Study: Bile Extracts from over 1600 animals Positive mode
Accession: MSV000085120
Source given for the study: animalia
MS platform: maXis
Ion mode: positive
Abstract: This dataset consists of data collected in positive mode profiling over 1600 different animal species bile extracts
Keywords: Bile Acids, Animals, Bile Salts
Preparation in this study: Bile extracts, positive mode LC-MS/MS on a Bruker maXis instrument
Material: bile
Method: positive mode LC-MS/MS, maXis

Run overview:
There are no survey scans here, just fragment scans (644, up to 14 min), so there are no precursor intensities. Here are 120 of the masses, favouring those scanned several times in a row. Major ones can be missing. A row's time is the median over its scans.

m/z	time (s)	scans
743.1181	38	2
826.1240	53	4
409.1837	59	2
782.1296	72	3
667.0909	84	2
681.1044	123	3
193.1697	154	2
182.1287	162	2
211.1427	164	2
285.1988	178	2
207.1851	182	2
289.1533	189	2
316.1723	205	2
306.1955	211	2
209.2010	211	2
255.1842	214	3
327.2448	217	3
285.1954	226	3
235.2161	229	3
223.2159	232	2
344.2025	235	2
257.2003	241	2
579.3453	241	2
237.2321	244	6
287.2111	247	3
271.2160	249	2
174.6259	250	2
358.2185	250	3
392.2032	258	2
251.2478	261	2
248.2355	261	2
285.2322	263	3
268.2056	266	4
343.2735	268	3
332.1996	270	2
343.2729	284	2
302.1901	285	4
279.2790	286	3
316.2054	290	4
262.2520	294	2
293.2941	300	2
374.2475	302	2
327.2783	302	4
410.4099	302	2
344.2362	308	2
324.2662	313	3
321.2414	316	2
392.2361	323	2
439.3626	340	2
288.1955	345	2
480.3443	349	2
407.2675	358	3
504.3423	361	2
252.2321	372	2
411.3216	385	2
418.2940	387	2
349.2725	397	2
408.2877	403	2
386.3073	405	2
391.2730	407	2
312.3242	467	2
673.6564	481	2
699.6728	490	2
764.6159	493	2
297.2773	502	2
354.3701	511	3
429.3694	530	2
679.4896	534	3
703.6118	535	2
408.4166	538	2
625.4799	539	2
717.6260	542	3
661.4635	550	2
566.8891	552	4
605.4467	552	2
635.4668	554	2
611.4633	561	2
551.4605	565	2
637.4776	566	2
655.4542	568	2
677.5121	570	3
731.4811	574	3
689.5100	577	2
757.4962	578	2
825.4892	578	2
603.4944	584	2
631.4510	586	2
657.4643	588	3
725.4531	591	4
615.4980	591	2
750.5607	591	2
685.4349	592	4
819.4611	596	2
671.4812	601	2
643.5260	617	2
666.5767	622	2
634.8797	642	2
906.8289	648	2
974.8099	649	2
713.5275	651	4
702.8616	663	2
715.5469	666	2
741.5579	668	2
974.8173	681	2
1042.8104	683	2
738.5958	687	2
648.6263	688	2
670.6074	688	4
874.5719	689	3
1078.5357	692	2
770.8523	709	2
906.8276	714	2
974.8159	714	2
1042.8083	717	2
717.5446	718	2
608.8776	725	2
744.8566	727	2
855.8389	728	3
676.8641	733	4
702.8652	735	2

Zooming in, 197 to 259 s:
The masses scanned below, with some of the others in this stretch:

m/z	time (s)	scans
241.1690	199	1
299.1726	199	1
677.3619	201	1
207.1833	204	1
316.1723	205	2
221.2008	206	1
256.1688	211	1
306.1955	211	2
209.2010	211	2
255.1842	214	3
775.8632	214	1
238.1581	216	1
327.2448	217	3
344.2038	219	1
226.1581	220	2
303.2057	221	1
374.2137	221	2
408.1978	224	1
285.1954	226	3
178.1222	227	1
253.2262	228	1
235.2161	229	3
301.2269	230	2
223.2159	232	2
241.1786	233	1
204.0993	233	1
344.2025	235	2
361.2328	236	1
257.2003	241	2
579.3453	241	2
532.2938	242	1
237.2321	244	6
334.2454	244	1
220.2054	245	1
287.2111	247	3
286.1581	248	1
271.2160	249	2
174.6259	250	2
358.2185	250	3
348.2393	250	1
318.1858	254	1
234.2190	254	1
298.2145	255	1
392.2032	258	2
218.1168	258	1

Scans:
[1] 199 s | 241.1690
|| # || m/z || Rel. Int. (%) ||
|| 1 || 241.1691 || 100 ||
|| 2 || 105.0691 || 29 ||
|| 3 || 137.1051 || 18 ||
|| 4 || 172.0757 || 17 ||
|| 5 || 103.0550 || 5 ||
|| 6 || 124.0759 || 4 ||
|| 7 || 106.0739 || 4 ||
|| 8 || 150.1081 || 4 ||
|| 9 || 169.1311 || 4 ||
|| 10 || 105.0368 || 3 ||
Tentative composition C16H21N2+. A better scan would help confirm this.

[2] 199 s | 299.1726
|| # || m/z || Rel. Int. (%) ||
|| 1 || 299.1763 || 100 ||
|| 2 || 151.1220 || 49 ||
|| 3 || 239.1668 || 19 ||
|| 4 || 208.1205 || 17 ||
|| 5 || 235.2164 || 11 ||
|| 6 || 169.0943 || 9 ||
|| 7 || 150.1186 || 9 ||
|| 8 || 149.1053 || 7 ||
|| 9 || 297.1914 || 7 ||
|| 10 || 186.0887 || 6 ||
Candidate ion formulas, none certain: C18H23N2O2+, score 0.13. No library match.

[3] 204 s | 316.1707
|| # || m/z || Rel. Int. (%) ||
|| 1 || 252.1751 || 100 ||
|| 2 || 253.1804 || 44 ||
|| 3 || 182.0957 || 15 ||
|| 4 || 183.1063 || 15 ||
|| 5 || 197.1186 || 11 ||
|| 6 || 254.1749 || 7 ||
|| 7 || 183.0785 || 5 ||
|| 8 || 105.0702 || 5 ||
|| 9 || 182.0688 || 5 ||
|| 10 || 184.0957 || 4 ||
Candidate ion formulas, none certain: C19H26NOS+, score 0.25. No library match.

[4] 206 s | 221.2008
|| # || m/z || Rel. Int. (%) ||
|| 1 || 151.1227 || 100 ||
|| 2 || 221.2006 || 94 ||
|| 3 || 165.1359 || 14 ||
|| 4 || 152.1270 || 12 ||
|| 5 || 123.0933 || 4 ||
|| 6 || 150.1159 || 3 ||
Tentative composition C14H25N2+. The call may need more than this one scan. Confidence 0.63.
Peak formulas, by exact mass: 221.2006: C14H25N2+ precursor; 151.1227: C9H15N2+

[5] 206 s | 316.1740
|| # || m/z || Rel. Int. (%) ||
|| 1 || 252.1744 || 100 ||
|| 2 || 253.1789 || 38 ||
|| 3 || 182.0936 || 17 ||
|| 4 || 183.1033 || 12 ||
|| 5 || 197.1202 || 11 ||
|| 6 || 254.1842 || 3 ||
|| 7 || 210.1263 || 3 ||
Tentative composition C15H26NO6+. A better scan would help confirm this.

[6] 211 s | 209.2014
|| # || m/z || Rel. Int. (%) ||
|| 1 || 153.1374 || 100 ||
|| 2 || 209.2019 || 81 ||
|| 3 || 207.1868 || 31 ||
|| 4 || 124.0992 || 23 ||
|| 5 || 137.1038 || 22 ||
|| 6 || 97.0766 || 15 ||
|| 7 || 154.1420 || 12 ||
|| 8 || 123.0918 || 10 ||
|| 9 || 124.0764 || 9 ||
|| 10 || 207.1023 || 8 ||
Low-mass fragments fit 123.0918 C7H11N2+, 97.0766 C5H9N2+. Candidate ion formulas, none certain: C13H25N2+, score 0.45. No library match.

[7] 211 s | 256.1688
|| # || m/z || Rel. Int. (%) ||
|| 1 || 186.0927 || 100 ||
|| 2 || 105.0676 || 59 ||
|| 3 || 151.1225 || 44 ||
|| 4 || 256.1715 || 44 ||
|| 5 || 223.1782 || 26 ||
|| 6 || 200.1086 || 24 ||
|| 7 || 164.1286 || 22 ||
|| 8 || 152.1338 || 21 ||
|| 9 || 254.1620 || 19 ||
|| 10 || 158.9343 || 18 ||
Tentative composition C17H22NO+. Another ion of the same compound would help confirm this.

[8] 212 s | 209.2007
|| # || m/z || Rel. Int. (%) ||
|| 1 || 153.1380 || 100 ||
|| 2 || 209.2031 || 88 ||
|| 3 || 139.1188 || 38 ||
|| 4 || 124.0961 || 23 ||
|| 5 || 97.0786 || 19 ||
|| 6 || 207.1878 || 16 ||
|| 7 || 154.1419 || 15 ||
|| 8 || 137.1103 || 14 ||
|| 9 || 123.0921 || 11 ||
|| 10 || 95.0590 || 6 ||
Tentative composition C13H25N2+.

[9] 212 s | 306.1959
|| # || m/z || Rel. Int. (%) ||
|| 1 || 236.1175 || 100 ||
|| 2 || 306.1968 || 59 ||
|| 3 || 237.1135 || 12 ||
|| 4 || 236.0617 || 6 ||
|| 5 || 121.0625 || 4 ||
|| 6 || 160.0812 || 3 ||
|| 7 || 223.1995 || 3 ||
Tentative composition C20H24N3+. Confidence 0.52.
Peak formulas, by exact mass: 236.1175: C15H14N3+

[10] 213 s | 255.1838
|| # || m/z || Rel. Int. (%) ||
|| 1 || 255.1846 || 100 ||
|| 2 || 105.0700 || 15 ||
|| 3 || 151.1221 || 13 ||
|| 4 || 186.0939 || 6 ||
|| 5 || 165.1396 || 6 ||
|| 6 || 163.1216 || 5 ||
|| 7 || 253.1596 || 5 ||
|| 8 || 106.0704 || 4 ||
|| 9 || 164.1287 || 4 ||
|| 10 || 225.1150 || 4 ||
Tentative composition C17H23N2+. Another ion of the same compound would help confirm this.

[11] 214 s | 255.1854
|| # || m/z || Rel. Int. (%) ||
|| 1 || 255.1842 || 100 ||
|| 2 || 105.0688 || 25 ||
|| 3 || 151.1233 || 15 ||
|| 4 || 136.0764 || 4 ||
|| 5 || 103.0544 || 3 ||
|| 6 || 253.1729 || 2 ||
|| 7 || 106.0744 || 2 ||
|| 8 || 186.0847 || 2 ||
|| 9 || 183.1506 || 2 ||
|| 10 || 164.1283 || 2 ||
Tentative composition C17H23N2+. Confidence 0.56.
Peak formulas, by exact mass: 255.1842: C17H23N2+ precursor; 151.1233: C9H15N2+; 105.0688: C8H9+; 103.0544: C8H7+

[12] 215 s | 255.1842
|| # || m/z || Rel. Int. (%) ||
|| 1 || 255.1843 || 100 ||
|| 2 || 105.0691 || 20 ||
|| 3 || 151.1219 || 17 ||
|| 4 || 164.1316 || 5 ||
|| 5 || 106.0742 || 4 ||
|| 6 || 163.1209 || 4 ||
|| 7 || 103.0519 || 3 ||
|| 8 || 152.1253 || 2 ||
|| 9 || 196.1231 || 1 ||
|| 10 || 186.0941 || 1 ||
Tentative composition C17H23N2+. Confidence 0.63.
Peak formulas, by exact mass: 255.1843: C17H23N2+ precursor; 151.1219: C9H15N2+; 105.0691: C8H9+

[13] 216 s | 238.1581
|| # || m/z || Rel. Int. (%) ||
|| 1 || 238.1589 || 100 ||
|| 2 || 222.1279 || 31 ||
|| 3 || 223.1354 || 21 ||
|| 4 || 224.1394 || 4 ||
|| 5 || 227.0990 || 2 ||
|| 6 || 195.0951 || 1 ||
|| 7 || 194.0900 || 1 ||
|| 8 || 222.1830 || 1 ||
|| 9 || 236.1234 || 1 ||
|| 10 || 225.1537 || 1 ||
C17H20N+; most likely C17H19N as [M+H]+. No structure assigned. Confidence 0.79.
Peak formulas, by exact mass: 238.1589: C17H20N+ precursor; 222.1279: C16H16N+

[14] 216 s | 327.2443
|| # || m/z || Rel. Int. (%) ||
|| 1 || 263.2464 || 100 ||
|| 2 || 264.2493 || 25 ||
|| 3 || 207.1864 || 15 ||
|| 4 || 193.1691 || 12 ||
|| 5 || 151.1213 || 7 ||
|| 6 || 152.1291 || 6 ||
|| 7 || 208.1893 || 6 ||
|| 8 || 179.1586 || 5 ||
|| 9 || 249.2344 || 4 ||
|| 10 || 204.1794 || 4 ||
Candidate ion formulas, none certain: C21H31N2O+, score 0.14. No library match.

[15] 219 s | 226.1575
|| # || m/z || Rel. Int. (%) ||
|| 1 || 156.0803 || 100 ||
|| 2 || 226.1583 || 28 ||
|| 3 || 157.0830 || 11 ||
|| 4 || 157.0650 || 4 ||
Tentative composition C16H20N+. Confidence 0.65.
Peak formulas, by exact mass: 226.1583: C16H20N+ precursor; 156.0803: C11H10N+

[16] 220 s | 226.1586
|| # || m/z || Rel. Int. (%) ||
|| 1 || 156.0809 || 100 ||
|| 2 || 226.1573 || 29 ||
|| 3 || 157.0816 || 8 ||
Tentative composition C16H20N+. Confidence 0.56.
Peak formulas, by exact mass: 226.1573: C16H20N+ precursor; 156.0809: C11H10N+

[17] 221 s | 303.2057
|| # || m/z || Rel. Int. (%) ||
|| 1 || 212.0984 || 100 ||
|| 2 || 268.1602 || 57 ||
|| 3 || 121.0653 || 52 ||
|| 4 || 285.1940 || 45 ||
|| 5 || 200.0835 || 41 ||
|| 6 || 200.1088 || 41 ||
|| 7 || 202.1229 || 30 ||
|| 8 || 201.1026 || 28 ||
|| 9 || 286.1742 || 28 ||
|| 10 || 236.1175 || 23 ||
Mass differences fit H2O to 285.1940. Formula: undetermined. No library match.

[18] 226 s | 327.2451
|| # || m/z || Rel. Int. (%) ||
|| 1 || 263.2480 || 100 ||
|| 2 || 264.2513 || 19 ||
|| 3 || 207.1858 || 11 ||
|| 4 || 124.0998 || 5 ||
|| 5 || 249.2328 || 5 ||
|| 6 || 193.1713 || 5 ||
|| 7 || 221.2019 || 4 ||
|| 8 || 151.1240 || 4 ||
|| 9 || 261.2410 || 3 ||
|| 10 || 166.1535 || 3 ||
Candidate ion formulas, none certain: C18H35N2OS+, score 0.15. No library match.

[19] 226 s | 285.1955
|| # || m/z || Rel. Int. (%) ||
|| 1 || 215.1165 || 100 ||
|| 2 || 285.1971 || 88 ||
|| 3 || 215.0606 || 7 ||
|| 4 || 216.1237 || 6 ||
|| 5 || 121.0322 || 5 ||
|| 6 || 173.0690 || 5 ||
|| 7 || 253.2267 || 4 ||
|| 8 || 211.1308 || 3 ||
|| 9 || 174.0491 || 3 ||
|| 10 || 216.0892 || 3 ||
Tentative composition C18H25N2O+. Confidence 0.54.
Peak formulas, by exact mass: 285.1971: C18H25N2O+ precursor; 215.1165: C13H15N2O+; 173.0690: C10H9N2O+

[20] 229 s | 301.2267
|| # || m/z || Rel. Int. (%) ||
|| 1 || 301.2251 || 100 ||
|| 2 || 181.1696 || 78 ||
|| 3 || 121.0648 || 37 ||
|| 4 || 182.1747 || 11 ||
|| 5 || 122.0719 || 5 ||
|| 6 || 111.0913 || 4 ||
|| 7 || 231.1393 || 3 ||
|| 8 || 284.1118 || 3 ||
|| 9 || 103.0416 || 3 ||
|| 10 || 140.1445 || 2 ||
C19H29N2O+; most likely C19H28N2O as [M+H]+. No structure assigned. Confidence 0.73.
Peak formulas, by exact mass: 301.2251: C19H29N2O+ precursor; 181.1696: C11H21N2+; 121.0648: C8H9O+; 111.0913: C6H11N2+

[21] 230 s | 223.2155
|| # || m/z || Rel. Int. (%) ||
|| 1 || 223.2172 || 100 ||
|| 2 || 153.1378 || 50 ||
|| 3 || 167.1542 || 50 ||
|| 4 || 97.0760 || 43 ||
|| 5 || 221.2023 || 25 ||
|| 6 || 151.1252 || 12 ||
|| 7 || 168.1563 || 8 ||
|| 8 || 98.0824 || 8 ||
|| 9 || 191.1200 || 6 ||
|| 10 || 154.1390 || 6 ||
Tentative composition C14H27N2+. Confidence 0.54.
Peak formulas, by exact mass: 223.2172: C14H27N2+ precursor; 167.1542: C10H19N2+; 153.1378: C9H17N2+; 97.0760: C5H9N2+

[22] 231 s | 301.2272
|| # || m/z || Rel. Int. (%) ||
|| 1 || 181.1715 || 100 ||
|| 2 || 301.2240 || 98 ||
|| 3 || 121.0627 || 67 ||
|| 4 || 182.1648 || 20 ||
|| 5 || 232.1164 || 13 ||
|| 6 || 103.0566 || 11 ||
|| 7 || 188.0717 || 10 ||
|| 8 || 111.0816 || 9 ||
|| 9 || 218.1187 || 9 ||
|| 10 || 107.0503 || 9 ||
Tentative composition C19H29N2O+. A better scan would help confirm this.

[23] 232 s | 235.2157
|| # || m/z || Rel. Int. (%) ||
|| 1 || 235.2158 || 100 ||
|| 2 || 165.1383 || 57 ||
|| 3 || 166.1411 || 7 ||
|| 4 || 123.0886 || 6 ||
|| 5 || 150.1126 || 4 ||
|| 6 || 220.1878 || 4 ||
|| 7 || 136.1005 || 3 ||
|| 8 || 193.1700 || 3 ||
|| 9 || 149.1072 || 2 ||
Candidate ion formulas, none certain: C15H27N2+, score 0.33. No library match.

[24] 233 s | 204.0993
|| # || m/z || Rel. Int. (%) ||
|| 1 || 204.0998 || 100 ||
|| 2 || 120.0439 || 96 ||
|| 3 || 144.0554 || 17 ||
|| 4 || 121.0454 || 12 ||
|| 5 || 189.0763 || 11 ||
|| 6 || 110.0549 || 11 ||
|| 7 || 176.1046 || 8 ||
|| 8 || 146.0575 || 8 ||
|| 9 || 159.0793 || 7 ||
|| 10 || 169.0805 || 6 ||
Tentative composition C10H15NNaO2+. Confidence 0.66.
Peak formulas, by exact mass: 204.0998: C10H15NNaO2+ precursor; 176.1046: C9H15NNaO+; 159.0793: C9H12NaO+; 146.0575: C7H9NNaO+; 120.0439: C7H6NO+

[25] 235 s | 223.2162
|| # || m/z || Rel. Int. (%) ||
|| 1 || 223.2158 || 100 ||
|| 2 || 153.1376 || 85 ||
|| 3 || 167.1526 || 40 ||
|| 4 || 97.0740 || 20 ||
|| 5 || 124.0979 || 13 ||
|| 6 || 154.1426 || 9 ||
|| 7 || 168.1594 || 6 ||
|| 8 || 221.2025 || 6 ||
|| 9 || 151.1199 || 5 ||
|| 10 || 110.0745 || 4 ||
Mass differences fit C4H8 to 167.1526. Candidate ion formulas, none certain: C14H27N2+, score 0.45. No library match.

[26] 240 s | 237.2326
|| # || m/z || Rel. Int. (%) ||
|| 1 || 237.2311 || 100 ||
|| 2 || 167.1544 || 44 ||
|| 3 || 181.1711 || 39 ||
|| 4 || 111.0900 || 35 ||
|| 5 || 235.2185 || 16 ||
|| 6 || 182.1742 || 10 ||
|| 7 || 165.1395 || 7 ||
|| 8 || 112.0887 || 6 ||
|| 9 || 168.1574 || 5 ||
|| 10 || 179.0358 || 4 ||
Mass differences fit C4H8 to 181.1711. Candidate ion formulas, none certain: C15H29N2+, score 0.51. Top candidate: [M+H]+ of C15H28N2. Under C15H29N2+: peaks explained: 181.1711 C11H21N2+, 167.1544 C10H19N2+, 165.1395 C10H17N2+, 111.0900 C6H11N2+. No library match.

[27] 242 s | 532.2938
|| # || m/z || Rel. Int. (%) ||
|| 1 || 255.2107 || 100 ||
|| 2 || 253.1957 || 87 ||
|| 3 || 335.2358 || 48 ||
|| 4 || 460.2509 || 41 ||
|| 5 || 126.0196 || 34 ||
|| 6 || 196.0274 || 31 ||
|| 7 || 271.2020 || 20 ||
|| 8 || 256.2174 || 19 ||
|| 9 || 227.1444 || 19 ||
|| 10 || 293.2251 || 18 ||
C26H46NO8S+; most likely C26H45NO8S as [M+H]+. No structure assigned. Confidence 0.95. Likely class: Steroids and steroid derivatives.
Peak formulas, by exact mass: 460.2509: C26H38NO4S+; 335.2358: C24H31O+; 255.2107: C19H27+; 196.0274: C5H10NO5S+; 126.0196: C5H4NO3+

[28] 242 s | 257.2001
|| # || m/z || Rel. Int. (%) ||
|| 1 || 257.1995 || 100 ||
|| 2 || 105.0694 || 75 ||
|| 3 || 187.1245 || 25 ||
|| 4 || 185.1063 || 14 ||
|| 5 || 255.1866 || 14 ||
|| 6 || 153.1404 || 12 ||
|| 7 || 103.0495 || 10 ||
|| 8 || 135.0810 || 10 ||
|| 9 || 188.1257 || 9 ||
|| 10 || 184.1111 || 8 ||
Candidate ion formulas, none certain: C17H25N2+, score 0.39. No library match.

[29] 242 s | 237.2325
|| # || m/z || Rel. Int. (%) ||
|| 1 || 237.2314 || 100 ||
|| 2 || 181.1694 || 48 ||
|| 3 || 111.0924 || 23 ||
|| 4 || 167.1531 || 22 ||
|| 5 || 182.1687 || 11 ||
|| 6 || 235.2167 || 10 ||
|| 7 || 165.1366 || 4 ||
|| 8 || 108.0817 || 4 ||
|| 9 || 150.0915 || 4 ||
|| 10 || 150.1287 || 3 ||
C15H29N2+; most likely C15H28N2 as [M+H]+. No structure assigned. Confidence 0.77.
Peak formulas, by exact mass: 237.2314: C15H29N2+ precursor; 181.1694: C11H21N2+; 167.1531: C10H19N2+; 150.1287: C10H16N+; 111.0924: C6H11N2+; 108.0817: C7H10N+

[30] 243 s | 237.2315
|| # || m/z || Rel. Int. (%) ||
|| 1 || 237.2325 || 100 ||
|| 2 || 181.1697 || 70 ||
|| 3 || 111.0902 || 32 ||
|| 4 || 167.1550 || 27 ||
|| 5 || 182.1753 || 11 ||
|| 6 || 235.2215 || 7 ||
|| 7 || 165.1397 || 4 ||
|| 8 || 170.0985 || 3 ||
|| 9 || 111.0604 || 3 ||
Ion formula C15H29N2+; adduct and structure open. A better scan would help confirm this. Confidence 0.97.
Peak formulas, by exact mass: 237.2325: C15H29N2+ precursor; 181.1697: C11H21N2+; 167.1550: C10H19N2+; 165.1397: C10H17N2+; 111.0902: C6H11N2+

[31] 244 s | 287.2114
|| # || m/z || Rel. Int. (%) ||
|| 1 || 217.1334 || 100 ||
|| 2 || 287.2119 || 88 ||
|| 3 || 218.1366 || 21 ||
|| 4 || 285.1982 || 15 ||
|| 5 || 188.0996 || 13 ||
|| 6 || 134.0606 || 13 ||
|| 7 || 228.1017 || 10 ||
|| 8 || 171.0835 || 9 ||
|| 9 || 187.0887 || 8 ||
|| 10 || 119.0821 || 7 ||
Candidate ion formulas, none certain: C18H27N2O+, score 0.18. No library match.

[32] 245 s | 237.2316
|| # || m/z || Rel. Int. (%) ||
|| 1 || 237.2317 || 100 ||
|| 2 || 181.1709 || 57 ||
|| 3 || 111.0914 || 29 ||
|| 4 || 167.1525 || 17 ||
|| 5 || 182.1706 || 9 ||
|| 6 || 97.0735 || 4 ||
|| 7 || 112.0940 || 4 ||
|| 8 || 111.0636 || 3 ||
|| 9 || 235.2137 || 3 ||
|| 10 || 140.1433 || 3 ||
Ion formula C15H29N2+; adduct and structure open. A better scan would help confirm this. Confidence 0.97.
Peak formulas, by exact mass: 237.2317: C15H29N2+ precursor; 181.1709: C11H21N2+; 167.1525: C10H19N2+; 140.1433: C9H18N+; 111.0914: C6H11N2+

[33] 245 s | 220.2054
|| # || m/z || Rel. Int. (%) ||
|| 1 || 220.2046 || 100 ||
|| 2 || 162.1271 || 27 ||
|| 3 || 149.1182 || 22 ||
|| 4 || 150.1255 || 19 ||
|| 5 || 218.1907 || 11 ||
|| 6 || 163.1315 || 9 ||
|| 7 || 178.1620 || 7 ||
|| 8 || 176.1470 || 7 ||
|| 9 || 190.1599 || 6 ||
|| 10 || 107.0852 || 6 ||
Tentative composition C15H26N+.

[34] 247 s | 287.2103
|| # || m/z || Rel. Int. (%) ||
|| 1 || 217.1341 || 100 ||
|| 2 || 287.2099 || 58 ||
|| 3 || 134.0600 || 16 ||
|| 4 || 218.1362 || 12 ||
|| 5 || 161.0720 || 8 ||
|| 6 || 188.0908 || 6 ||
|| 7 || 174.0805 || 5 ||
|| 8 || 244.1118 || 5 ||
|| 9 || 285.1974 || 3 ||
Candidate ion formulas, none certain: C18H27N2O+, score 0.56. Top candidate: [M+H]+ of C18H26N2O. Under C18H27N2O+: assigned ions: 217.1341 C13H17N2O+, 161.0720 C9H9N2O+, 134.0600 C8H8NO+. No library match.

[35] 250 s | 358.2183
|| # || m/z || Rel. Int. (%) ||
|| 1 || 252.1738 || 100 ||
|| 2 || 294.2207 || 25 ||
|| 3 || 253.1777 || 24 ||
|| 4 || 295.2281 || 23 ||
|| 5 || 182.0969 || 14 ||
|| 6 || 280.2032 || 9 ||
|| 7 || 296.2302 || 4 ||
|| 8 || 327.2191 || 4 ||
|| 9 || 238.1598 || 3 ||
Candidate ion formulas, none certain: C18H32NO6+, score 0.12. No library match.

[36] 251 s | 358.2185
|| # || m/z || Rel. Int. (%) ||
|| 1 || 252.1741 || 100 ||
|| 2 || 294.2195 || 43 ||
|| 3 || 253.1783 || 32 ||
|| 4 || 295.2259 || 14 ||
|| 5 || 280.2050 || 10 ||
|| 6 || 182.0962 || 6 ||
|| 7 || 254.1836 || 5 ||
Candidate ion formulas, none certain: C18H32NO6+, score 0.14. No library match.

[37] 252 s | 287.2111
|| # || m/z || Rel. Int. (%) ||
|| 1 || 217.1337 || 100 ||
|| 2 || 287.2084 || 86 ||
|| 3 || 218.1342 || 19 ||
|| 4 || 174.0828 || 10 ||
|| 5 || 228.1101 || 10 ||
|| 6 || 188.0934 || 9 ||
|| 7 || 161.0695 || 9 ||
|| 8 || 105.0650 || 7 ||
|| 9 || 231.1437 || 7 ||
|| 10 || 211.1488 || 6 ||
Candidate ion formulas, none certain: C18H27N2O+, score 0.27. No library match.

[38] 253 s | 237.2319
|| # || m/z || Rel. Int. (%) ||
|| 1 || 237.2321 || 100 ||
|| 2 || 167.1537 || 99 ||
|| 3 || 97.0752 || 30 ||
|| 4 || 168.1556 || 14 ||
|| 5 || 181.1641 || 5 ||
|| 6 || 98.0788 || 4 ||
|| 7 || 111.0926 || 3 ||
Ion formula C15H29N2+; adduct and structure open. Confidence 0.99. Likely class: Azoles.
Peak formulas, by exact mass: 237.2321: C15H29N2+ precursor; 167.1537: C10H19N2+; 97.0752: C5H9N2+

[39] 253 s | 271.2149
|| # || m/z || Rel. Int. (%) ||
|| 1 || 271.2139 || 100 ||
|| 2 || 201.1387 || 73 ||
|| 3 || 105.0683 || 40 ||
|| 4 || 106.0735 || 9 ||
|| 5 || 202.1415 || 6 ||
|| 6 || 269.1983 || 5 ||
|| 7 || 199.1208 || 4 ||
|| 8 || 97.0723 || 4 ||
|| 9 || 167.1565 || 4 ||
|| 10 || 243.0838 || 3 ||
Candidate ion formulas, none certain: C18H27N2+, score 0.39. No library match.

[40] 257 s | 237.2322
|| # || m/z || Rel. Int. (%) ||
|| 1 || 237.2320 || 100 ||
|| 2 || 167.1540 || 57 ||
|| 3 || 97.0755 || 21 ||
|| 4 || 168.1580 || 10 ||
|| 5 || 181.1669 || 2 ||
Candidate ion formulas, none certain: C15H29N2+, score 0.62. Top candidate: [M+H]+ of C15H28N2. Under C15H29N2+: fragments: 167.1540 C10H19N2+, 97.0755 C5H9N2+. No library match.

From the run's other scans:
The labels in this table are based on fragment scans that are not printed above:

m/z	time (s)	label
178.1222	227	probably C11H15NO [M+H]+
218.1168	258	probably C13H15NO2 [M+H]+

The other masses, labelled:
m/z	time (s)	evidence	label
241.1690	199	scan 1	tentatively C16H21N2+
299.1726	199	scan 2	no label
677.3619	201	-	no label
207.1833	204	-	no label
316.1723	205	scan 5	tentatively C15H26NO6+
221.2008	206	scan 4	tentatively C14H25N2+
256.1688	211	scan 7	tentatively C17H22NO+
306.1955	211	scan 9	tentatively C20H24N3+
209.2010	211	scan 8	tentatively C13H25N2+
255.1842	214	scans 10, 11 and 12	tentatively C17H23N2+
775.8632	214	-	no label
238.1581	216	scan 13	probably C17H19N [M+H]+
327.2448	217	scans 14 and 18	no label
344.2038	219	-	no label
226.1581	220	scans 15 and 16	tentatively C16H20N+
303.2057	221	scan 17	no label
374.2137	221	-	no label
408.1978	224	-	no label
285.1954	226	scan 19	tentatively C18H25N2O+
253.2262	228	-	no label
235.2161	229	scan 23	no label
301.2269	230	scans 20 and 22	probably C19H28N2O [M+H]+
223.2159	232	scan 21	tentatively C14H27N2+
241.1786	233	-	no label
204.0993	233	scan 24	tentatively C10H15NNaO2+
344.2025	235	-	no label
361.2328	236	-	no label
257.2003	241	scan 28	no label
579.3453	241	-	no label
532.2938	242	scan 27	probably C26H45NO8S [M+H]+
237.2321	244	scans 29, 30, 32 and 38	probably C15H28N2 [M+H]+
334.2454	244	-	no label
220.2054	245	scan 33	tentatively C15H26N+
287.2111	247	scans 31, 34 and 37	no label
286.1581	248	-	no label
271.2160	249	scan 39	no label
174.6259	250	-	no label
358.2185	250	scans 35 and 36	no label
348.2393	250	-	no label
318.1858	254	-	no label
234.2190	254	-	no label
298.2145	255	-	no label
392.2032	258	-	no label